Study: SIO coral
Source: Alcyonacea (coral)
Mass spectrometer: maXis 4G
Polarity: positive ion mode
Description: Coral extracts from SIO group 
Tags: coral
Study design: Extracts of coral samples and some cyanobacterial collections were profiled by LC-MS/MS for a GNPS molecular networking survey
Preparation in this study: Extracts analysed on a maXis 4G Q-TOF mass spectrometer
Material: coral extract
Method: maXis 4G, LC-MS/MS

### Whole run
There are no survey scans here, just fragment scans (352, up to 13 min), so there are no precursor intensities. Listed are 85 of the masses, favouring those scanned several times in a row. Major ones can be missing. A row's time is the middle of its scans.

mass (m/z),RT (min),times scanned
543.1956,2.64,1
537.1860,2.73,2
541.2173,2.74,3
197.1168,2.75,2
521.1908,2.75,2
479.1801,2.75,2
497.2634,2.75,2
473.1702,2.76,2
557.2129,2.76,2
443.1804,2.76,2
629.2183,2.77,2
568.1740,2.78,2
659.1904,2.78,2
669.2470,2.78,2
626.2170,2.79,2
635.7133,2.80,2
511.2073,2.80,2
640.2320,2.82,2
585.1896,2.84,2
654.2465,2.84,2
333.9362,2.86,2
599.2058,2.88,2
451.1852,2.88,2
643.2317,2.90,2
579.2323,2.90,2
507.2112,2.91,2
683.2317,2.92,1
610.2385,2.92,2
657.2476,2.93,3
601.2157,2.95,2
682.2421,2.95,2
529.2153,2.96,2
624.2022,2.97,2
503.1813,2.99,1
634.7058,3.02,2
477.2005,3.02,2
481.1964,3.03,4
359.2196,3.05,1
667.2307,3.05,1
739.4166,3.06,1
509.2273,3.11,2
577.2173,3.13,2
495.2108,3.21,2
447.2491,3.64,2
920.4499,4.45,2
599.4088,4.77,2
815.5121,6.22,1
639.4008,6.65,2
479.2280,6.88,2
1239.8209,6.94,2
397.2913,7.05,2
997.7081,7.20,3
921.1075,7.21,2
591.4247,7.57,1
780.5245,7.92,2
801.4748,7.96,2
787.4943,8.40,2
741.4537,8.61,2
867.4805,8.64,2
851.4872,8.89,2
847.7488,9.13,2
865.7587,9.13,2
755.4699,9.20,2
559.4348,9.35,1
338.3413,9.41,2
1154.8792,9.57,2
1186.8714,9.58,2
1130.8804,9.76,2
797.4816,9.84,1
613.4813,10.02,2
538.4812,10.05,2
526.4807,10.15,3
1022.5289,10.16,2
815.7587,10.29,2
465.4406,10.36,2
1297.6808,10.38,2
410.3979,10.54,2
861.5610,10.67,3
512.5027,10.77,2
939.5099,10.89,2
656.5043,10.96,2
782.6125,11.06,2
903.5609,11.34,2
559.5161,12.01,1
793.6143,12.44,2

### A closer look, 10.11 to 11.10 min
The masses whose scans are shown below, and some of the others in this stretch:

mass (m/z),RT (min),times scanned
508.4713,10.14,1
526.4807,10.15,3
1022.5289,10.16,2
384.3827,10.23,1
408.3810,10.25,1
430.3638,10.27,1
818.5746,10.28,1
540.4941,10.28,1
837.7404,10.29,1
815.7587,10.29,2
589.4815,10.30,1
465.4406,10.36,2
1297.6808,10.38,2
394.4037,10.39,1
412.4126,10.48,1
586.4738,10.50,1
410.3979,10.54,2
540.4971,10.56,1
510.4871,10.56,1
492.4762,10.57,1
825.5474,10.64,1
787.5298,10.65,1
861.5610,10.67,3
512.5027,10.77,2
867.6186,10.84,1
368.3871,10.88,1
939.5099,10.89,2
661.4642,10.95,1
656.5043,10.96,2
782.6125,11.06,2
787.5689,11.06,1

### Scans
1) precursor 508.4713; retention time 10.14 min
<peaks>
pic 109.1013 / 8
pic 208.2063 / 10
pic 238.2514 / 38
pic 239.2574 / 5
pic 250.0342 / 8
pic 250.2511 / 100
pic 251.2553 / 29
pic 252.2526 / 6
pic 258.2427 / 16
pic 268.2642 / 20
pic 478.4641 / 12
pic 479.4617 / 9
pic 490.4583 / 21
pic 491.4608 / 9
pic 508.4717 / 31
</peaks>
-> Tentatively the lipid Cer 32:1;O3 (C32H63NO4, [M+H-H2O]+). This ion alone may not settle the call. Estimated probability 0.53.
Assigned peaks:
- 109.1013 C8H13+
- 208.2063 C14H26N+
- 238.2514 C16H32N+
- 250.2511 C17H32N+
- 258.2427 C15H32NO2+
- 490.4583 C32H60NO2+ (H2O lost)
- 508.4717 precursor

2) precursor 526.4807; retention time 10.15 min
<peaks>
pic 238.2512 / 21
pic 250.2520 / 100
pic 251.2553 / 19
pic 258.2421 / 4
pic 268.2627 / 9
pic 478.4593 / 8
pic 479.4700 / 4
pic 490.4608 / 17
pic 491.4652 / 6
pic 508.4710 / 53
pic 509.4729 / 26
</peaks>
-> Comes out with scan 1, and the two masses fit one molecule, C32H63NO4, as [M+H-H2O]+ there and [M+H]+ here. That would make the ion C32H64NO4+.
Assigned peaks:
- 238.2512 C16H32N+
- 250.2520 C17H32N+
- 258.2421 C15H32NO2+
- 268.2627 C17H34NO+
- 478.4593 C31H60NO2+ (CH4O2 lost)
- 490.4608 C32H60NO2+ (2 H2O lost)
- 508.4710 C32H62NO3+ (H2O lost)

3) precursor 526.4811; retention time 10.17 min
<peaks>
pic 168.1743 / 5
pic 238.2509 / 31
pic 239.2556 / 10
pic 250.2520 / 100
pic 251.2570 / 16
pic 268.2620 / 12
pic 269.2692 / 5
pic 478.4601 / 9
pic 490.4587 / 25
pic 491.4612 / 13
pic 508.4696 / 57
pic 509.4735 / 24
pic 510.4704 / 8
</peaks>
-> Comes out with scan 1, and together they fit one molecule, C32H63NO4, as [M+H-H2O]+ there and [M+H]+ here. The ion is then C32H64NO4+.
Assigned peaks:
- 168.1743 C11H22N+
- 238.2509 C16H32N+
- 250.2520 C17H32N+
- 268.2620 C17H34NO+
- 478.4601 C31H60NO2+ (CH4O2 lost)
- 490.4587 C32H60NO2+ (2 H2O lost)
- 508.4696 C32H62NO3+ (H2O lost)

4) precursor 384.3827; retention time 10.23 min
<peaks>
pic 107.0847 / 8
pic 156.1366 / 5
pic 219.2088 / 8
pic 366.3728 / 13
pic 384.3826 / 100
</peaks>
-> Ion formula C24H50NO2+; adduct and structure open. Estimated probability 0.99.
Assigned peaks:
- 107.0847 C8H11+
- 366.3728 C24H48NO+ (H2O lost)
- 384.3826 precursor
Chance of each structure for C24H49NO2 [M+H]+:
- 0.27 NAE 22:0, CCCCCCCCCCCCCCCCCCCCCC(=O)NCCO
- 0.08 8-(hexadecylamino)octanoic acid, CCCCCCCCCCCCCCCCNCCCCCCCC(=O)O
- 0.65 not listed

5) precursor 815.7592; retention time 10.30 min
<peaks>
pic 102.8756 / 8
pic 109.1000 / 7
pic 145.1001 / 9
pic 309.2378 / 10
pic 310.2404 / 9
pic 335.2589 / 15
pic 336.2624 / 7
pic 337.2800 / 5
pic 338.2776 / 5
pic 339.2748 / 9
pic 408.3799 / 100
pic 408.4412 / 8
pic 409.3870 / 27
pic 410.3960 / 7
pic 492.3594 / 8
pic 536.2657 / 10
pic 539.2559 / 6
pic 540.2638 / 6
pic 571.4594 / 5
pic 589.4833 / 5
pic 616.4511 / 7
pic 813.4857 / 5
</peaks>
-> Fragments with one fitting formula: 145.1001 C11H13+, 109.1000 C8H13+.

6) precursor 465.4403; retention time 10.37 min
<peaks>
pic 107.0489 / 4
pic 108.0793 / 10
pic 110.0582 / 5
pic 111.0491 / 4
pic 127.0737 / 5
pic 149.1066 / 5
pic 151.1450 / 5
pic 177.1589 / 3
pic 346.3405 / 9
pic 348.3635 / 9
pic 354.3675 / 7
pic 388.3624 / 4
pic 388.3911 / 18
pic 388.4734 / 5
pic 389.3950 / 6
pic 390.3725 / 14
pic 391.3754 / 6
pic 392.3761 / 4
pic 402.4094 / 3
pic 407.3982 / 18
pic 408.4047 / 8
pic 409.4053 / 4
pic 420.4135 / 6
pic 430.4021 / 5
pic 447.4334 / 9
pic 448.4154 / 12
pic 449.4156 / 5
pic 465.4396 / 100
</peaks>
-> Tentative composition C29H57N2O2+.

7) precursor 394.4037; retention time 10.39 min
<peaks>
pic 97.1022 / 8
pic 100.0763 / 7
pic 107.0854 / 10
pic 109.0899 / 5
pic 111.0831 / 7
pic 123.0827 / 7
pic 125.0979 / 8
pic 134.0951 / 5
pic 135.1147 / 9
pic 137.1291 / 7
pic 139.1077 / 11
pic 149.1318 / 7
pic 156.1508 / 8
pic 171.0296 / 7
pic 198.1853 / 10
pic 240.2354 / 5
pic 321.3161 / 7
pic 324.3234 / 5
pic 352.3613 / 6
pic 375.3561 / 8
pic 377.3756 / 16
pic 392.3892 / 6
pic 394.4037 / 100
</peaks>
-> Ion formula C26H52NO+; adduct and structure open.

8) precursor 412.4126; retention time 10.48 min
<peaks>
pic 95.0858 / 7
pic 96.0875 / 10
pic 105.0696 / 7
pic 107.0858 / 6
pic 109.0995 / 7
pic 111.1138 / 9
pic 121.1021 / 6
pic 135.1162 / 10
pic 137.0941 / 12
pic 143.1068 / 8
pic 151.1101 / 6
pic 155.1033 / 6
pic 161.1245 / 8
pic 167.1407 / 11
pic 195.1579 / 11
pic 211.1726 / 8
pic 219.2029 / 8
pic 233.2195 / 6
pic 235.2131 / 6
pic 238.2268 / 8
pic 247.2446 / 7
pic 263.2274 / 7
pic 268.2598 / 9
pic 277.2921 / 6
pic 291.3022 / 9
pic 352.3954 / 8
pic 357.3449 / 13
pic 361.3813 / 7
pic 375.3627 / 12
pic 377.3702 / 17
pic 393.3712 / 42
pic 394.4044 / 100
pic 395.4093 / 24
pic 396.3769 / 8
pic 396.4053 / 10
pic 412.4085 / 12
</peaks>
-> Tentative composition C26H54NO2+.

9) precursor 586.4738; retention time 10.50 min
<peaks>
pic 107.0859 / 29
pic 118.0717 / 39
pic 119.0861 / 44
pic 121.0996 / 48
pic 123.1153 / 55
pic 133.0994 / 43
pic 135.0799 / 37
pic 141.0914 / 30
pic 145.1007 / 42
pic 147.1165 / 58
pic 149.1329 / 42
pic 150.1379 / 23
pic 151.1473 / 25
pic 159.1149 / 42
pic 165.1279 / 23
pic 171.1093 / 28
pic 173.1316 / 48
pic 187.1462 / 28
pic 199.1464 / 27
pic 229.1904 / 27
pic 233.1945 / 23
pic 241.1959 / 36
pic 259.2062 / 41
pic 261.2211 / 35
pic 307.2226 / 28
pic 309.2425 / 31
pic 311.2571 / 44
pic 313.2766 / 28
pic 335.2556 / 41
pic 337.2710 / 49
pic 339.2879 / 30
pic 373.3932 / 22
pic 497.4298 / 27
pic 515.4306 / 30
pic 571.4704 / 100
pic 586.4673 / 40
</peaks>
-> Fragments with one fitting formula: 173.1316 C13H17+, 151.1473 C11H19+, 147.1165 C11H15+, 145.1007 C11H13+, 141.0914 C8H13O2+, 107.0859 C8H11+.

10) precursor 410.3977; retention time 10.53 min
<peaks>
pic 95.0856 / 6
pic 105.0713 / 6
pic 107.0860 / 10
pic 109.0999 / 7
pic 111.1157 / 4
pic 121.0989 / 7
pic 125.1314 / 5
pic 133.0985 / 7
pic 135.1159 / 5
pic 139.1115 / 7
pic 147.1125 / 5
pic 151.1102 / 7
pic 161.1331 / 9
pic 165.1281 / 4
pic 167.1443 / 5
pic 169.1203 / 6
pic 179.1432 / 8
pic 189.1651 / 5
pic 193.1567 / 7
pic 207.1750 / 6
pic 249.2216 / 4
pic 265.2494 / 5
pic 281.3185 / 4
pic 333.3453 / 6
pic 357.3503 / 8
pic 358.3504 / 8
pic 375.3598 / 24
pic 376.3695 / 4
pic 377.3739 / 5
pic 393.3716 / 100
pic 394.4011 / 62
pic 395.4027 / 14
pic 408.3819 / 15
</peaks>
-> Ion formula C26H52NO2+; adduct and structure open. Estimated probability 0.90.
Assigned peaks:
- 95.0856 C7H11+
- 107.0860 C8H11+
- 109.0999 C8H13+
- 111.1157 C8H15+
- 125.1314 C9H17+
- 135.1159 C10H15+
- 139.1115 C9H15O+
- 179.1432 C12H19O+
- 281.3185 C20H41+
- 357.3503 C26H45+ (2 H2O + NH3 lost)
- 375.3598 C26H47O+ (H2O + NH3 lost)
- 393.3716 C26H49O2+ (NH3 lost)

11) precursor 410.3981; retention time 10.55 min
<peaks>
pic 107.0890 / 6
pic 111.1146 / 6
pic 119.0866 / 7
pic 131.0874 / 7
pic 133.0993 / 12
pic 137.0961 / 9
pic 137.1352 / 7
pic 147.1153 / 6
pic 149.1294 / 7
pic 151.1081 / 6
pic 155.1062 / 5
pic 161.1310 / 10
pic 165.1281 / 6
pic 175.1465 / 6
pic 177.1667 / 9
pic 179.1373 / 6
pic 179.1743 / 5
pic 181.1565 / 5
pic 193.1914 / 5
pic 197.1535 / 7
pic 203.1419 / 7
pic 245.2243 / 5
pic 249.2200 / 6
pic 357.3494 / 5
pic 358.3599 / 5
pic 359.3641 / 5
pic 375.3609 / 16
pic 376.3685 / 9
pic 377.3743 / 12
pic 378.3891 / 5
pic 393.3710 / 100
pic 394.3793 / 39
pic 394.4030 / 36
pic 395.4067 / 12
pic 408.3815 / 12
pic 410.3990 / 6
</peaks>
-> C26H52NO2+; most likely C26H48O2 as [M+NH4]+. No structure assigned. Estimated probability 0.71.
Assigned peaks:
- 137.0961 C9H13O+
- 155.1062 C9H15O2+
- 161.1310 C12H17+
- 197.1535 C12H21O2+
- 357.3494 C26H45+ (2 H2O + NH3 lost)
- 375.3609 C26H47O+ (H2O + NH3 lost)
- 393.3710 C26H49O2+ (NH3 lost)
- 410.3990 precursor

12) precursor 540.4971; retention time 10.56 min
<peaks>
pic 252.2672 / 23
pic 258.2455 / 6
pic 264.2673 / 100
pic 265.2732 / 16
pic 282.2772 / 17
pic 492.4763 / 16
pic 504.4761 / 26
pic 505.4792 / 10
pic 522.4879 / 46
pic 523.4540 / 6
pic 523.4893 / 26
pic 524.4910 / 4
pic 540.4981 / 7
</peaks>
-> Ion formula C33H66NO4+; adduct and structure open. Estimated probability 1.00.
Assigned peaks:
- 252.2672 C17H34N+
- 264.2673 C18H34N+
- 282.2772 C18H36NO+
- 492.4763 C32H62NO2+ (CH4O2 lost)
- 504.4761 C33H62NO2+ (2 H2O lost)
- 522.4879 C33H64NO3+ (H2O lost)
- 540.4981 precursor

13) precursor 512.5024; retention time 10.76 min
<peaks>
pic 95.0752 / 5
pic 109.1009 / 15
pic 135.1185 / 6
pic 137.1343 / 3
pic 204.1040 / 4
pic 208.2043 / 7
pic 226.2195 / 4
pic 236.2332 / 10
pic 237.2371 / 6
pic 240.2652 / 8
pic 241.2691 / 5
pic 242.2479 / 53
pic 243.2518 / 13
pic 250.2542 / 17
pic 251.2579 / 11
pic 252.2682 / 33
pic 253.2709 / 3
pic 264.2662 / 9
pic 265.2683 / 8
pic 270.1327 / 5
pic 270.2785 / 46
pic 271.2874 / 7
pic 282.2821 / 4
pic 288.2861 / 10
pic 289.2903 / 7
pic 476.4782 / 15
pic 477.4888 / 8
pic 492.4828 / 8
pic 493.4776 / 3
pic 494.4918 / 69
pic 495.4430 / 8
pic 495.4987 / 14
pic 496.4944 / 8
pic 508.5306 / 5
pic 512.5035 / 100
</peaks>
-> C32H66NO3+; most likely C32H65NO3 as [M+H]+. No structure assigned. Estimated probability 0.95. Class: Sphingolipids.
Assigned peaks:
- 109.1009 C8H13+
- 208.2043 C14H26N+
- 242.2479 C15H32NO+
- 252.2682 C17H34N+
- 270.2785 C17H36NO+
- 494.4918 C32H64NO2+ (H2O lost)
- 512.5035 precursor

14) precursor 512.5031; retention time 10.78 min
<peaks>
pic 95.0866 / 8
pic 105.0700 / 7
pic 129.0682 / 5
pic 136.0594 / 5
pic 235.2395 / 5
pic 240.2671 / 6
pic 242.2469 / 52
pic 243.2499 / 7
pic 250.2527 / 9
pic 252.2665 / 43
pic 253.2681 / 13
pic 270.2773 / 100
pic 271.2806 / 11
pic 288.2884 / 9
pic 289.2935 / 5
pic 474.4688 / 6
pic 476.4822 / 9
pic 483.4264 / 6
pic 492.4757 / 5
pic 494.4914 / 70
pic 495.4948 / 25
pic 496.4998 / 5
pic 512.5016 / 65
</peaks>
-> C32H66NO3+; most likely C32H65NO3 as [M+H]+. No structure assigned. Estimated probability 0.96. Class: Sphingolipids.
Assigned peaks:
- 105.0700 C8H9+
- 240.2671 C16H34N+
- 242.2469 C15H32NO+
- 250.2527 C17H32N+
- 252.2665 C17H34N+
- 270.2773 C17H36NO+
- 288.2884 C17H38NO2+
- 476.4822 C32H62NO+ (2 H2O lost)
- 494.4914 C32H64NO2+ (H2O lost)
- 512.5016 precursor

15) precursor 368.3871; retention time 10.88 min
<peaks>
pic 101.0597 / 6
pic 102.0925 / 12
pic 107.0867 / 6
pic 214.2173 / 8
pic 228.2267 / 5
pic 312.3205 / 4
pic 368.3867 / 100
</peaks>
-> Tentative composition C24H50NO+.

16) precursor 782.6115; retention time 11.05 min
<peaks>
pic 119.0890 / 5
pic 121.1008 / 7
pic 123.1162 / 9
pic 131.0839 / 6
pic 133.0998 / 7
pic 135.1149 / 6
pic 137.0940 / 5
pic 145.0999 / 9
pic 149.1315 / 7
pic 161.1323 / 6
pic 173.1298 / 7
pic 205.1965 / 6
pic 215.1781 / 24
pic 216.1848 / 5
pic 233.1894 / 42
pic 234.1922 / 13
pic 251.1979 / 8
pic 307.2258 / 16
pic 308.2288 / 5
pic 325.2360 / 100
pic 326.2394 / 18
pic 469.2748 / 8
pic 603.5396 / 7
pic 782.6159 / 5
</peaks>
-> Fragments with one fitting formula: 161.1323 C12H17+, 149.1315 C11H17+, 145.0999 C11H13+, 123.1162 C9H15+, 121.1008 C9H13+.

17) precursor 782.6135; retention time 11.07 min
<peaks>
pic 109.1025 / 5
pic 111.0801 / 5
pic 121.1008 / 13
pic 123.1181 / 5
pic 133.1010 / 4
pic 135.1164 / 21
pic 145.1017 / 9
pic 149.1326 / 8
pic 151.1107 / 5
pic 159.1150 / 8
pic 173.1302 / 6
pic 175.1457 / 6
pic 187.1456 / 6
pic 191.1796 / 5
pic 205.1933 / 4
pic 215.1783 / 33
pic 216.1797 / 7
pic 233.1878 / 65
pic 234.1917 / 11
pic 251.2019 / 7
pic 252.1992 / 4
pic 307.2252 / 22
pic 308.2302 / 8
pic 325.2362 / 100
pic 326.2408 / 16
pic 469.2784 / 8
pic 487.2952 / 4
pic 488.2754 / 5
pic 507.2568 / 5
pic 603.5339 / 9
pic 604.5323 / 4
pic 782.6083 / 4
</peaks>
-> Fragments with one fitting formula: 149.1326 C11H17+, 135.1164 C10H15+, 121.1008 C9H13+.

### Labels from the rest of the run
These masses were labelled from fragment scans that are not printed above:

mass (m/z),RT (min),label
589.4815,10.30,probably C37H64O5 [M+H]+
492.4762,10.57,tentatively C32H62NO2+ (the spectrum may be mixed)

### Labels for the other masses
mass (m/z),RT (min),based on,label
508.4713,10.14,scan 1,"tentatively Cer 32:1;O3, C32H63NO4 [M+H-H2O]+"
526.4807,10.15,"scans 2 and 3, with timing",probably [M+H]+ of the molecule that gives 508.4713 (tentatively Cer 32:1;O3)
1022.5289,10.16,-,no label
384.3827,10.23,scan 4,C24H50NO2+
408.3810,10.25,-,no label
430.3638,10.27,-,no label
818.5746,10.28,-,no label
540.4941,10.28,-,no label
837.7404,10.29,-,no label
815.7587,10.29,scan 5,no label
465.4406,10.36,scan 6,tentatively C29H57N2O2+
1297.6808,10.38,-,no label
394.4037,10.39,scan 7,probably C26H52NO+
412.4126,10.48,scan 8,tentatively C26H54NO2+
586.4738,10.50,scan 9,no label
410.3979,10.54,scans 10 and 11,probably C26H48O2 [M+NH4]+
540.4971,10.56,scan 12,C33H66NO4+
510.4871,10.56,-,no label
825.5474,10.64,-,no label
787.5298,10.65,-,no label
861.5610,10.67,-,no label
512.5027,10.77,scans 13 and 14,probably C32H65NO3 [M+H]+
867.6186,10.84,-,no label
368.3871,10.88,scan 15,tentatively C24H50NO+
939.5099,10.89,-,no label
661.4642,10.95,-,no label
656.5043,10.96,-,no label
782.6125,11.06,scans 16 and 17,no label
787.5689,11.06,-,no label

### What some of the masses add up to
- At 10.14 min, 2 masses probably come from one molecule, tentatively Cer 32:1;O3 (C32H63NO4): 508.4713 [M+H-H2O]+ and 526.4807 [M+H]+.